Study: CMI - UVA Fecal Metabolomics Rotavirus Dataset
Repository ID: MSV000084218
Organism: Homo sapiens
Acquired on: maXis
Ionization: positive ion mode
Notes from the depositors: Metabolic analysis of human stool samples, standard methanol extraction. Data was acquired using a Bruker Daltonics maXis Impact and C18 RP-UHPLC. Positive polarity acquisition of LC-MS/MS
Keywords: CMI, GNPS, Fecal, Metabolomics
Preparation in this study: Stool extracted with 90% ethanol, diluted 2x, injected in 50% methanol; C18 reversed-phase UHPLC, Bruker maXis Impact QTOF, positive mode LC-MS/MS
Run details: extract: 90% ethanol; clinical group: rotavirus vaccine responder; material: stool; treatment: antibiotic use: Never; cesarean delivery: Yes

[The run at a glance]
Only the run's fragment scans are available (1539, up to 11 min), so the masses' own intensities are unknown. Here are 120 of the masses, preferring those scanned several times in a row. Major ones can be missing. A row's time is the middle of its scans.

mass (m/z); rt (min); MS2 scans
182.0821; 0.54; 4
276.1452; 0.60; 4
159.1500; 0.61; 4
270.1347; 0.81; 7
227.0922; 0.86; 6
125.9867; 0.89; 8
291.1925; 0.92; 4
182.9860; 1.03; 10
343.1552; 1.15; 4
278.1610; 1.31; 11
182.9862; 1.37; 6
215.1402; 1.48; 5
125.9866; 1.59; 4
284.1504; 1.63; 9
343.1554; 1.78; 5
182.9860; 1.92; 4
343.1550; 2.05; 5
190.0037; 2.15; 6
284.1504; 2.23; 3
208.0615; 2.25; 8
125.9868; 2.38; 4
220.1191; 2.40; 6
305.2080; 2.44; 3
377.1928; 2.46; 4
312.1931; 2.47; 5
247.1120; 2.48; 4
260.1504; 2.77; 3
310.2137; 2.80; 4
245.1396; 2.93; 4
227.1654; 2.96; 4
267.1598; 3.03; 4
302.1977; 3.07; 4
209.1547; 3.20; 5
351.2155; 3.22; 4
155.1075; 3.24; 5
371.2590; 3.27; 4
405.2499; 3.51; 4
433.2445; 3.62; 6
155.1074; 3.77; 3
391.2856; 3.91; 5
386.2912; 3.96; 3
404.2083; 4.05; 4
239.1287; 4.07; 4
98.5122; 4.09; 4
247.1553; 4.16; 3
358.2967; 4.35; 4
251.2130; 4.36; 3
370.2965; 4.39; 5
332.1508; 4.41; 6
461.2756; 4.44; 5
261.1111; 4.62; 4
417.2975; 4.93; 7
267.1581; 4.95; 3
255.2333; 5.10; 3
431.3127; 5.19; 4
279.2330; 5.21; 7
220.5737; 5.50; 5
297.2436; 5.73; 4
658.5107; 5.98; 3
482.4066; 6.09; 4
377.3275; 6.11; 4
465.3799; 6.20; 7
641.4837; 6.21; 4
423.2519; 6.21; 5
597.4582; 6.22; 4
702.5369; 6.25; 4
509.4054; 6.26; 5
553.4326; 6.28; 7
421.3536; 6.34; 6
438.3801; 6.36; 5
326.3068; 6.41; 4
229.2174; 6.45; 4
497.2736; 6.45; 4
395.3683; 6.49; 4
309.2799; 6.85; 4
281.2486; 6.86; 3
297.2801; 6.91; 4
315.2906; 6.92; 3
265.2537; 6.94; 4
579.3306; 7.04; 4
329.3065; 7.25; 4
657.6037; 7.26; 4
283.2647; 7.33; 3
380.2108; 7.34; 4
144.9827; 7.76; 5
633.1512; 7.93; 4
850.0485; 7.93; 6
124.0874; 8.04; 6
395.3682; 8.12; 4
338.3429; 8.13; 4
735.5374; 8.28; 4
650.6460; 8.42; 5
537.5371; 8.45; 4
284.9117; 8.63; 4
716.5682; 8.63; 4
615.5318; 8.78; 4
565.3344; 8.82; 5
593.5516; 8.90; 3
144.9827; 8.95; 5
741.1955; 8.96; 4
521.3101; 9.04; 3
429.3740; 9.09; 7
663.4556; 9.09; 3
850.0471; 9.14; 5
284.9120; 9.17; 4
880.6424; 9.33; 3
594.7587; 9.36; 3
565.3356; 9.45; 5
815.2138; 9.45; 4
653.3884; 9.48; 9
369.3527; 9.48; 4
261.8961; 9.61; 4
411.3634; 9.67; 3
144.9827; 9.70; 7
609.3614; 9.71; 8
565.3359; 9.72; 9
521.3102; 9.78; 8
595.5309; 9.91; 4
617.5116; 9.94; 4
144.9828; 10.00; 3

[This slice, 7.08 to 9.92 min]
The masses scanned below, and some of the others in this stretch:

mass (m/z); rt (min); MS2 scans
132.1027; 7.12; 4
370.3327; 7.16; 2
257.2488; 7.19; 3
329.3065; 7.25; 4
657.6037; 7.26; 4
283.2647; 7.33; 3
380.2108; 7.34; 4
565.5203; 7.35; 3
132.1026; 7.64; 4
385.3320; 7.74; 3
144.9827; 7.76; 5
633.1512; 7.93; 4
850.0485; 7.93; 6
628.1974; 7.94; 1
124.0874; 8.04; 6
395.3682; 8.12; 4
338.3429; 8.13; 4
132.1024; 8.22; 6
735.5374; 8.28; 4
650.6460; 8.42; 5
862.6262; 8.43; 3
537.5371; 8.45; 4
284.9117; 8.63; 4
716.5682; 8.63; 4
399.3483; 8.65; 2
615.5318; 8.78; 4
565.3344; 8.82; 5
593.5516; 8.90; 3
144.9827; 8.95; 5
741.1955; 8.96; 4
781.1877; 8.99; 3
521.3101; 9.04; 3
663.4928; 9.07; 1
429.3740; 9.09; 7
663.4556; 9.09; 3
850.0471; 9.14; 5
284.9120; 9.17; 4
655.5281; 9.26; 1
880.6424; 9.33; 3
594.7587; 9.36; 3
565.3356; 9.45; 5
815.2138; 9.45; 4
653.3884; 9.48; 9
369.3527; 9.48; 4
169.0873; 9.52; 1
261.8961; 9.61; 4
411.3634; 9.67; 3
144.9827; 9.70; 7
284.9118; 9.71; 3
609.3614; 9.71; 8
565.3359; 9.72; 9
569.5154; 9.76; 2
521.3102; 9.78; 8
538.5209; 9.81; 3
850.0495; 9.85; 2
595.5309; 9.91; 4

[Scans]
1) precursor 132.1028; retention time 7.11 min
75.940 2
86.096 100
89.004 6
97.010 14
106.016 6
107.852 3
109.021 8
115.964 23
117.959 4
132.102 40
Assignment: Likely formula C6H13NO2 ([M+H]+, ion C6H14NO2+). Confidence 0.98.
Ranked candidates for C6H13NO2 [M+H]+: Leucine, CC(C)CC(N)C(=O)O: 26%; Isoleucine, CCC(C)C(N)C(=O)O: 7%; not listed: 67%
Fragment ions: 86.096 C5H12N+ (loss of CH2O2); 132.102 C6H14NO2+ (precursor)

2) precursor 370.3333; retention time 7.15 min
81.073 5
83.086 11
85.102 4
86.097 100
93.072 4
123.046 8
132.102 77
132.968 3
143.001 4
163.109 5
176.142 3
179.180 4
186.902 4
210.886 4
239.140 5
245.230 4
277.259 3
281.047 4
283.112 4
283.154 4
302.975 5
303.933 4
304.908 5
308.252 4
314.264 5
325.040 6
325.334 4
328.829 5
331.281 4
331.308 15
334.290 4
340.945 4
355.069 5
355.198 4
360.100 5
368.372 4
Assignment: Ion formula C22H44NO3+; adduct and structure open. Confidence 1.00.
Fragment ions: 83.086 C6H11+; 85.102 C6H13+; 86.097 C5H12N+; 132.102 C6H14NO2+

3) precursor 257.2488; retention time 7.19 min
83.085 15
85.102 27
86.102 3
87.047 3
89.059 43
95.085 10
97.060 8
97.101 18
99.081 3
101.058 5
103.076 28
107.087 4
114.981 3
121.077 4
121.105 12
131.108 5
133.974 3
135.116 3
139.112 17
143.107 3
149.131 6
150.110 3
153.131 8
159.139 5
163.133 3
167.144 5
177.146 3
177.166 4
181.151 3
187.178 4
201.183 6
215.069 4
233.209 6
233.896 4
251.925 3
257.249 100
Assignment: Ion formula C16H33O2+; adduct and structure open. Confidence 0.99. Likely class: Fatty Acyls.
Ranked candidates for C16H32O2 [M+H]+: Methyl pentadecanoate, CCCCCCCCCCCCCCC(=O)OC: 34%; Tetradecyl acetate, CCCCCCCCCCCCCCOC(C)=O: 5%; Ethyl myristate, CCCCCCCCCCCCCC(=O)OCC: 4%; not listed: 57%
Fragment ions: 83.085 C6H11+; 85.102 C6H13+; 95.085 C7H11+; 97.101 C7H13+; 99.081 C6H11O+; 103.076 C5H11O2+; 135.116 C10H15+; 139.112 C9H15O+; 143.107 C8H15O2+; 159.139 C9H19O2+ (loss of C7H14); 257.249 C16H33O2+ (precursor)

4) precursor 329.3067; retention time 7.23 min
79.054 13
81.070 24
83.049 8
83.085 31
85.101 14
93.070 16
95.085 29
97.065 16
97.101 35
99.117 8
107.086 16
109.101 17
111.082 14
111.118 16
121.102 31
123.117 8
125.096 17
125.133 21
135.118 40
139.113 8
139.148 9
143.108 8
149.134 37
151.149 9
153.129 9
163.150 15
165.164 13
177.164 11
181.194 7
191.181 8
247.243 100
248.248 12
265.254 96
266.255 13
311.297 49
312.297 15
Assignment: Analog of FA 18:1 ethyl ester; mass difference +18.0106, +H2O. 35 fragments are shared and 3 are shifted. Ion formula C20H41O3+. Most simply water added: a hydrated form, or a less dehydrated ion of the same compound, position undetermined. The formula is firmer than the structure.
Fragment ions: 79.054 C6H7+; 81.070 C6H9+; 83.049 C5H7O+; 85.101 C6H13+; 93.070 C7H9+; 95.085 C7H11+; 97.065 C6H9O+; 97.101 C7H13+; 107.086 C8H11+; 109.101 C8H13+; 111.118 C8H15+; 121.102 C9H13+; 123.117 C9H15+; 125.096 C8H13O+; 125.133 C9H17+; 135.118 C10H15+; 139.148 C10H19+; 149.134 C11H17+; 151.149 C11H19+; 165.164 C12H21+; 177.164 C13H21+; 247.243 C18H31+; 265.254 C18H33O+; 311.297 C20H39O2+ (loss of H2O)

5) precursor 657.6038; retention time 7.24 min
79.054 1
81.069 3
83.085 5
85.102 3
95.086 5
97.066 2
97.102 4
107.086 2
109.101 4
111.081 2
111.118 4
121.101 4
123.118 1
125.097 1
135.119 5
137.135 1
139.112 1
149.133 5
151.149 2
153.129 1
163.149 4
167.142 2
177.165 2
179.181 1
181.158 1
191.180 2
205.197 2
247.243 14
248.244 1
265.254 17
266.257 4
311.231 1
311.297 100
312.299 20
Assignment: Ion formula C40H81O6+; adduct and structure open. Confidence 0.99.
Fragment ions: 83.085 C6H11+; 95.086 C7H11+; 97.102 C7H13+; 149.133 C11H17+; 247.243 C18H31+; 265.254 C18H33O+; 311.297 C20H39O2+

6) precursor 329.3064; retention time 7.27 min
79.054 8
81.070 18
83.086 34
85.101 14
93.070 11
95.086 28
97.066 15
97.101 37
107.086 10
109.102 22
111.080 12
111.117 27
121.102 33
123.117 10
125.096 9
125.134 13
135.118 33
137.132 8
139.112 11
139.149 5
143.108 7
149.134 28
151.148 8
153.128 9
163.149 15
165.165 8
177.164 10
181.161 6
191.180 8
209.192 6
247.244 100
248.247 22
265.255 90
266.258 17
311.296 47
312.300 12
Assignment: Likely formula C20H40O3 ([M+H]+, ion C20H41O3+). Confidence 0.97.
Ranked candidates for C20H40O3 [M+H]+: ethyl 12-hydroxyoctadecanoate, CCCCCCC(O)CCCCCCCCCCC(=O)OCC: 9%; ethyl 10-hydroxyoctadecanoate, CCCCCCCCC(O)CCCCCCCCC(=O)OCC: 7%; ethyl 9-hydroxyoctadecanoate, CCCCCCCCCC(O)CCCCCCCC(=O)OCC: 6%; not listed: 78%
Fragment ions: 79.054 C6H7+; 81.070 C6H9+; 83.086 C6H11+; 85.101 C6H13+; 93.070 C7H9+; 95.086 C7H11+; 97.101 C7H13+; 107.086 C8H11+; 109.102 C8H13+; 111.080 C7H11O+; 111.117 C8H15+; 121.102 C9H13+; 123.117 C9H15+; 125.096 C8H13O+; 135.118 C10H15+; 137.132 C10H17+; 139.112 C9H15O+; 139.149 C10H19+; 143.108 C8H15O2+; 149.134 C11H17+; 151.148 C11H19+; 153.128 C10H17O+; 163.149 C12H19+; 165.165 C12H21+; 177.164 C13H21+; 247.244 C18H31+; 311.296 C20H39O2+ (loss of H2O)

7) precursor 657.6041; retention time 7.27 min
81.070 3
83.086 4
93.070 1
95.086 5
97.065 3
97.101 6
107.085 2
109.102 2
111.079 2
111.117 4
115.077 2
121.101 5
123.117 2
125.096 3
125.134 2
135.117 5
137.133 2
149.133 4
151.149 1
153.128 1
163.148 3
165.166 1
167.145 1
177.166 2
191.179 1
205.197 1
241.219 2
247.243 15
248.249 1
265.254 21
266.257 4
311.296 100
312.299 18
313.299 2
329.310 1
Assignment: Ion formula C40H81O6+; adduct and structure open. Confidence 0.99.
Fragment ions: 83.086 C6H11+; 95.086 C7H11+; 97.101 C7H13+; 111.117 C8H15+; 121.101 C9H13+; 135.117 C10H15+; 247.243 C18H31+; 265.254 C18H33O+; 311.296 C20H39O2+

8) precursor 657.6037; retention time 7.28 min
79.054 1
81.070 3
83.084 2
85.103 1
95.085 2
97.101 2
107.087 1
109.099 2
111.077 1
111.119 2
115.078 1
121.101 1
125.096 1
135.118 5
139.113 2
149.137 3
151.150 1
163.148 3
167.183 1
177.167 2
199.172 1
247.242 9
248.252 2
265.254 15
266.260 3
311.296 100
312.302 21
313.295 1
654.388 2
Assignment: Ion formula C40H81O6+; adduct and structure open. Confidence 0.99.
Fragment ions: 135.118 C10H15+; 247.242 C18H31+; 265.254 C18H33O+; 311.296 C20H39O2+

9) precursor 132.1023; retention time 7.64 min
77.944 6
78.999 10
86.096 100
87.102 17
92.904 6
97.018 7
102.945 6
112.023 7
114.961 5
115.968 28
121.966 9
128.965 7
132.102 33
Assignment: Likely formula C6H13NO2 ([M+H]+, ion C6H14NO2+). Confidence 0.94. Likely class: Carboxylic acids and derivatives.
Ranked candidates for C6H13NO2 [M+H]+: Leucine, CC(C)CC(N)C(=O)O: 50%; Isoleucine, CCC(C)C(N)C(=O)O: 7%; not listed: 43%
Fragment ions: 86.096 C5H12N+ (loss of CH2O2); 132.102 C6H14NO2+ (precursor)

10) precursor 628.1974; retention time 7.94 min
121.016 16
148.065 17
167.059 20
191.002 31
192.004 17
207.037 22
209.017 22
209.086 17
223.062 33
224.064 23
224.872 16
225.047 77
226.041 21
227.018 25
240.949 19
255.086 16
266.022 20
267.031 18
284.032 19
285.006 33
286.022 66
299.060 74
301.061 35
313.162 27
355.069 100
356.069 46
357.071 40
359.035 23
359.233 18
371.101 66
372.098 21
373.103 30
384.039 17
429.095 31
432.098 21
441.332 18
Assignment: Likely siloxane background ion. This scan alone may not settle the call. Confidence 0.93.

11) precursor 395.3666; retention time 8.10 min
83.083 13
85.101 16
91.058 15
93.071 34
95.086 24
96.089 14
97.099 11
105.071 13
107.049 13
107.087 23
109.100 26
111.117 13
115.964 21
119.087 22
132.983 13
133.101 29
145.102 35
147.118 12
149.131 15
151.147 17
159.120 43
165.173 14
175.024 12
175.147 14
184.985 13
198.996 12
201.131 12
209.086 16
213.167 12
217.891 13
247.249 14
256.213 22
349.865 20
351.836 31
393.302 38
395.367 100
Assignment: Best ion formula, uncertain: C29H47+. This scan alone may not settle the call. Much of the strong signal is not assigned to this ion.

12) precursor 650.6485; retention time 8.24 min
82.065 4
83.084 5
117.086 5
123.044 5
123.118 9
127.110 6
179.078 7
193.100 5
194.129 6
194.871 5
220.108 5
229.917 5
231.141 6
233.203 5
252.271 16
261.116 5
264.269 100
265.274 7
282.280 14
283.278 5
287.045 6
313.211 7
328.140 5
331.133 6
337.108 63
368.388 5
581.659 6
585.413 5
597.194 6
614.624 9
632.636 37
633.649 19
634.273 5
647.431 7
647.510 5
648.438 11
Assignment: Lipid: Cer 18:1;O2/24:0 (C42H83NO3, [M+H]+). Double-bond positions are not determined.
Fragment ions: 82.065 C5H8N+; 123.044 C7H7O2+; 123.118 C9H15+; 264.269 C18H34N+; 282.280 C18H36NO+; 368.388 C24H50NO+; 614.624 C42H80NO+ (loss of 2 H2O); 632.636 C42H82NO2+ (loss of H2O)

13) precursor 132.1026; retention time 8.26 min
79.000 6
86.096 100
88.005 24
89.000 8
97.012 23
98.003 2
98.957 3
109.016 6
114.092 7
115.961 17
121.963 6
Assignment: Likely formula C6H13NO2 ([M+H]+, ion C6H14NO2+). Confidence 0.98.
Ranked candidates for C6H13NO2 [M+H]+: Leucine, CC(C)CC(N)C(=O)O: 13%; Isoleucine, CCC(C)C(N)C(=O)O: 6%; Norleucine, CCCCC(N)C(=O)O: 4%; not listed: 77%
Fragment ions: 86.096 C5H12N+ (loss of CH2O2); 114.092 C6H12NO+ (loss of H2O)

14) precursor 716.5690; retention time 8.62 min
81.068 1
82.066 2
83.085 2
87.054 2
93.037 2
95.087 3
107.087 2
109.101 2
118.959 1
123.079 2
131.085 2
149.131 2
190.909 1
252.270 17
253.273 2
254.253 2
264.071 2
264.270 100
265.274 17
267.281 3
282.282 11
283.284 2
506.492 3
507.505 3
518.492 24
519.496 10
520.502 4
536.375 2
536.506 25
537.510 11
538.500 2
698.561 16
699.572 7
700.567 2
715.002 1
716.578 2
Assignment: Likely formula C40H77NO9 ([M+H]+, ion C40H78NO9+). Confidence 0.98. Likely class: Sphingolipids.
Fragment ions: 252.270 C17H34N+; 264.270 C18H34N+; 518.492 C34H64NO2+; 536.506 C34H66NO3+; 698.561 C40H76NO8+ (loss of H2O)

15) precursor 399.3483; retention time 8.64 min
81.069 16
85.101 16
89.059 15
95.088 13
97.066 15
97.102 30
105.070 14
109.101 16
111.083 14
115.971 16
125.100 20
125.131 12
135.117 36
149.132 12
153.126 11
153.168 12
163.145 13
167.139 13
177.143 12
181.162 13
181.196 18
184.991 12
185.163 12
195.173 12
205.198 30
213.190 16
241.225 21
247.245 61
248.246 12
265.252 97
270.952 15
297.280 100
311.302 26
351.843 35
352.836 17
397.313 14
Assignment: Ion formula C24H47O4+; adduct and structure open.

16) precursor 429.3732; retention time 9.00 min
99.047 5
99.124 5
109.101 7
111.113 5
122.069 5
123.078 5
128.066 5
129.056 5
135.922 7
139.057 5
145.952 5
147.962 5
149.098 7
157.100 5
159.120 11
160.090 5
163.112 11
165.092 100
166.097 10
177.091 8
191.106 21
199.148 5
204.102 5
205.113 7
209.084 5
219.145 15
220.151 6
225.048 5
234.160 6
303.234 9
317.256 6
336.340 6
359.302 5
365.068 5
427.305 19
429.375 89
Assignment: Ion formula C29H49O2+; adduct and structure open. Confidence 0.93.
Fragment ions: 109.101 C8H13+; 163.112 C11H15O+; 165.092 C10H13O2+; 177.091 C11H13O2+; 303.234 C20H31O2+; 429.375 C29H49O2+ (precursor)

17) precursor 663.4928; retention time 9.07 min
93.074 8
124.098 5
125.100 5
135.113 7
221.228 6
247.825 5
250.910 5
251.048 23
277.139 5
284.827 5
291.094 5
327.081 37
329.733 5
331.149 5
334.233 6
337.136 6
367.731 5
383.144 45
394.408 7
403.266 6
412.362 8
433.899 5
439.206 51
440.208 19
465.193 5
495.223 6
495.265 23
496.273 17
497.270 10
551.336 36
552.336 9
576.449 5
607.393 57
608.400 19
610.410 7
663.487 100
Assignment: Fragments with one fitting formula: 135.113 C5H15N2O2+.

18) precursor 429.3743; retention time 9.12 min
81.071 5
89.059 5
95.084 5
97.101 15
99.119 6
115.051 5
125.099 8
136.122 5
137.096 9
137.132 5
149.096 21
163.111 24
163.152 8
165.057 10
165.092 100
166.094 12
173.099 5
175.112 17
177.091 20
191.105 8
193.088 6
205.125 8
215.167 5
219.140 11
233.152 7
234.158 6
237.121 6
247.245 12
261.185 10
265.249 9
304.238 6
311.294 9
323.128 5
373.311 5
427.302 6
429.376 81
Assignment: Ion formula C29H49O2+; adduct and structure open. Confidence 0.99.
Fragment ions: 81.071 C6H9+; 97.101 C7H13+; 137.096 C9H13O+; 149.096 C10H13O+; 163.111 C11H15O+; 165.092 C10H13O2+; 175.112 C12H15O+; 177.091 C11H13O2+; 261.185 C17H25O2+; 311.294 C20H39O2+; 373.311 C25H41O2+ (loss of C4H8); 429.376 C29H49O2+ (precursor)

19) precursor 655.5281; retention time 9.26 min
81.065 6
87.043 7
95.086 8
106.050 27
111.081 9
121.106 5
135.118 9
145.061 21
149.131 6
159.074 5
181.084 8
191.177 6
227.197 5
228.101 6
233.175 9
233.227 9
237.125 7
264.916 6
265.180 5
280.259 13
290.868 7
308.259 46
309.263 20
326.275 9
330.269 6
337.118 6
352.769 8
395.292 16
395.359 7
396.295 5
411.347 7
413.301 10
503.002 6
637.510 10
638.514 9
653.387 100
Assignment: Likely formula C37H70N2O7 ([M+H]+, ion C37H71N2O7+).

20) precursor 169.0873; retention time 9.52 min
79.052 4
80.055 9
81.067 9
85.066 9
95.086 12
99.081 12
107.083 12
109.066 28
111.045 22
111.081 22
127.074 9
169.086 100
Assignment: Ion formula C9H13O3+; adduct and structure open. This scan alone may not settle the call.

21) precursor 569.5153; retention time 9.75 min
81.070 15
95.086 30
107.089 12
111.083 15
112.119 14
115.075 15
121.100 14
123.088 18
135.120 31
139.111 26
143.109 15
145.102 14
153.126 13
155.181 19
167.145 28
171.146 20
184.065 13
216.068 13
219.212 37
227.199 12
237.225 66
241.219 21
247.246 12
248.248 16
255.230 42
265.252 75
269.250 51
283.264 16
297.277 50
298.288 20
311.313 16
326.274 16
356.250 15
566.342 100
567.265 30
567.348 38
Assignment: Best ion formula, uncertain: C35H69O5+. Much of the strong signal is not assigned to this ion.

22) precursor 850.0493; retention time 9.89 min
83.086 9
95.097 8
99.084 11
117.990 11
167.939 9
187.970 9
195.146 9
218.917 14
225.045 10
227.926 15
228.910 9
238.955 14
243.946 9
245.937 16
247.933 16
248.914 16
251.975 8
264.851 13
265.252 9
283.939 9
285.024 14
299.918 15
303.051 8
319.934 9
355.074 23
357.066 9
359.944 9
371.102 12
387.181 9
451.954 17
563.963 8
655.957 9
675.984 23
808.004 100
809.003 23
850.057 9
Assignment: Losses from the precursor: C3H6 to 808.004. Fragments with one fitting formula: 83.086 C6H11+.

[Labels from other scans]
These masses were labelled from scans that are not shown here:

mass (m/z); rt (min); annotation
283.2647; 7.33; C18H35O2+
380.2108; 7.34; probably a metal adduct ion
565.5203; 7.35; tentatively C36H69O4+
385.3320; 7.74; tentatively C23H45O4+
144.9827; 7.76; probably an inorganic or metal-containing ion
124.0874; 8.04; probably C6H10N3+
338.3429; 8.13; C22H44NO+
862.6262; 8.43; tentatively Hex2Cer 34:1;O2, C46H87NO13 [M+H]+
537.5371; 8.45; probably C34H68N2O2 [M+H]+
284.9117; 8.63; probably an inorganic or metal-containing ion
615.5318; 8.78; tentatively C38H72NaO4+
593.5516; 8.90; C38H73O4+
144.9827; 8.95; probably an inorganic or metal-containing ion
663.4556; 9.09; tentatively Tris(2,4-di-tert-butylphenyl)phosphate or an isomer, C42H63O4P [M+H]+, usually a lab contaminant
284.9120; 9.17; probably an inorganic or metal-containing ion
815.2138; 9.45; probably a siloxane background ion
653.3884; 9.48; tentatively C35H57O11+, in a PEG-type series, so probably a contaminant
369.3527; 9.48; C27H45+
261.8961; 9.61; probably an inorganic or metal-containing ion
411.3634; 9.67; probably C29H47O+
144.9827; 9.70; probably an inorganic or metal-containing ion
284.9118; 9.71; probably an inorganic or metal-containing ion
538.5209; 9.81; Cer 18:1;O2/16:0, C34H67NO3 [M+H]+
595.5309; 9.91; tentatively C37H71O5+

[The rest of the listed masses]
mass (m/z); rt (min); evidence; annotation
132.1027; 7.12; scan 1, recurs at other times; probably C6H13NO2 [M+H]+ (perhaps background, or a peak's tail)
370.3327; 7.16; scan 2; C22H44NO3+
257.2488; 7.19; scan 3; C16H33O2+
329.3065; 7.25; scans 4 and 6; probably C20H40O3 [M+H]+
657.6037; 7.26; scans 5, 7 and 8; C40H81O6+
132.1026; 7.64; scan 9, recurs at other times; probably C6H13NO2 [M+H]+ (perhaps background, or a peak's tail)
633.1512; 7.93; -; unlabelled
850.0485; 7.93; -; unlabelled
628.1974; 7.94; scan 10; probably a siloxane background ion
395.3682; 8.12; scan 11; tentatively C29H47+ (the spectrum may be mixed)
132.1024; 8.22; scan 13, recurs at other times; probably C6H13NO2 [M+H]+ (perhaps background, or a peak's tail)
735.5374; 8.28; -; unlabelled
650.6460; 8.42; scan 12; Cer 18:1;O2/24:0, C42H83NO3 [M+H]+
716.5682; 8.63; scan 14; probably C40H77NO9 [M+H]+
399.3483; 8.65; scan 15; probably C24H47O4+
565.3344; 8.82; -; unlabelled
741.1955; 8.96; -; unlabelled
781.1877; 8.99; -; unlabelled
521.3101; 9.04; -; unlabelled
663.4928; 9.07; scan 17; unlabelled
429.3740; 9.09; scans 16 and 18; C29H49O2+
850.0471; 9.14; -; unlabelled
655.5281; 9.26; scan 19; probably C37H70N2O7 [M+H]+
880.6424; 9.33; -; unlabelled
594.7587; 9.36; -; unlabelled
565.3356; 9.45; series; likely an ethoxylated polymer, one of a series with steps of C2H4O
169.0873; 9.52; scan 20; probably C9H13O3+
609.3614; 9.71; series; likely an ethoxylated polymer, one of a series with steps of C2H4O
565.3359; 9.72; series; likely an ethoxylated polymer, one of a series with steps of C2H4O
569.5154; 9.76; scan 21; tentatively C35H69O5+ (the spectrum may be mixed)
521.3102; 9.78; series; likely an ethoxylated polymer, one of a series with steps of C2H4O
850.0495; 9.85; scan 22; unlabelled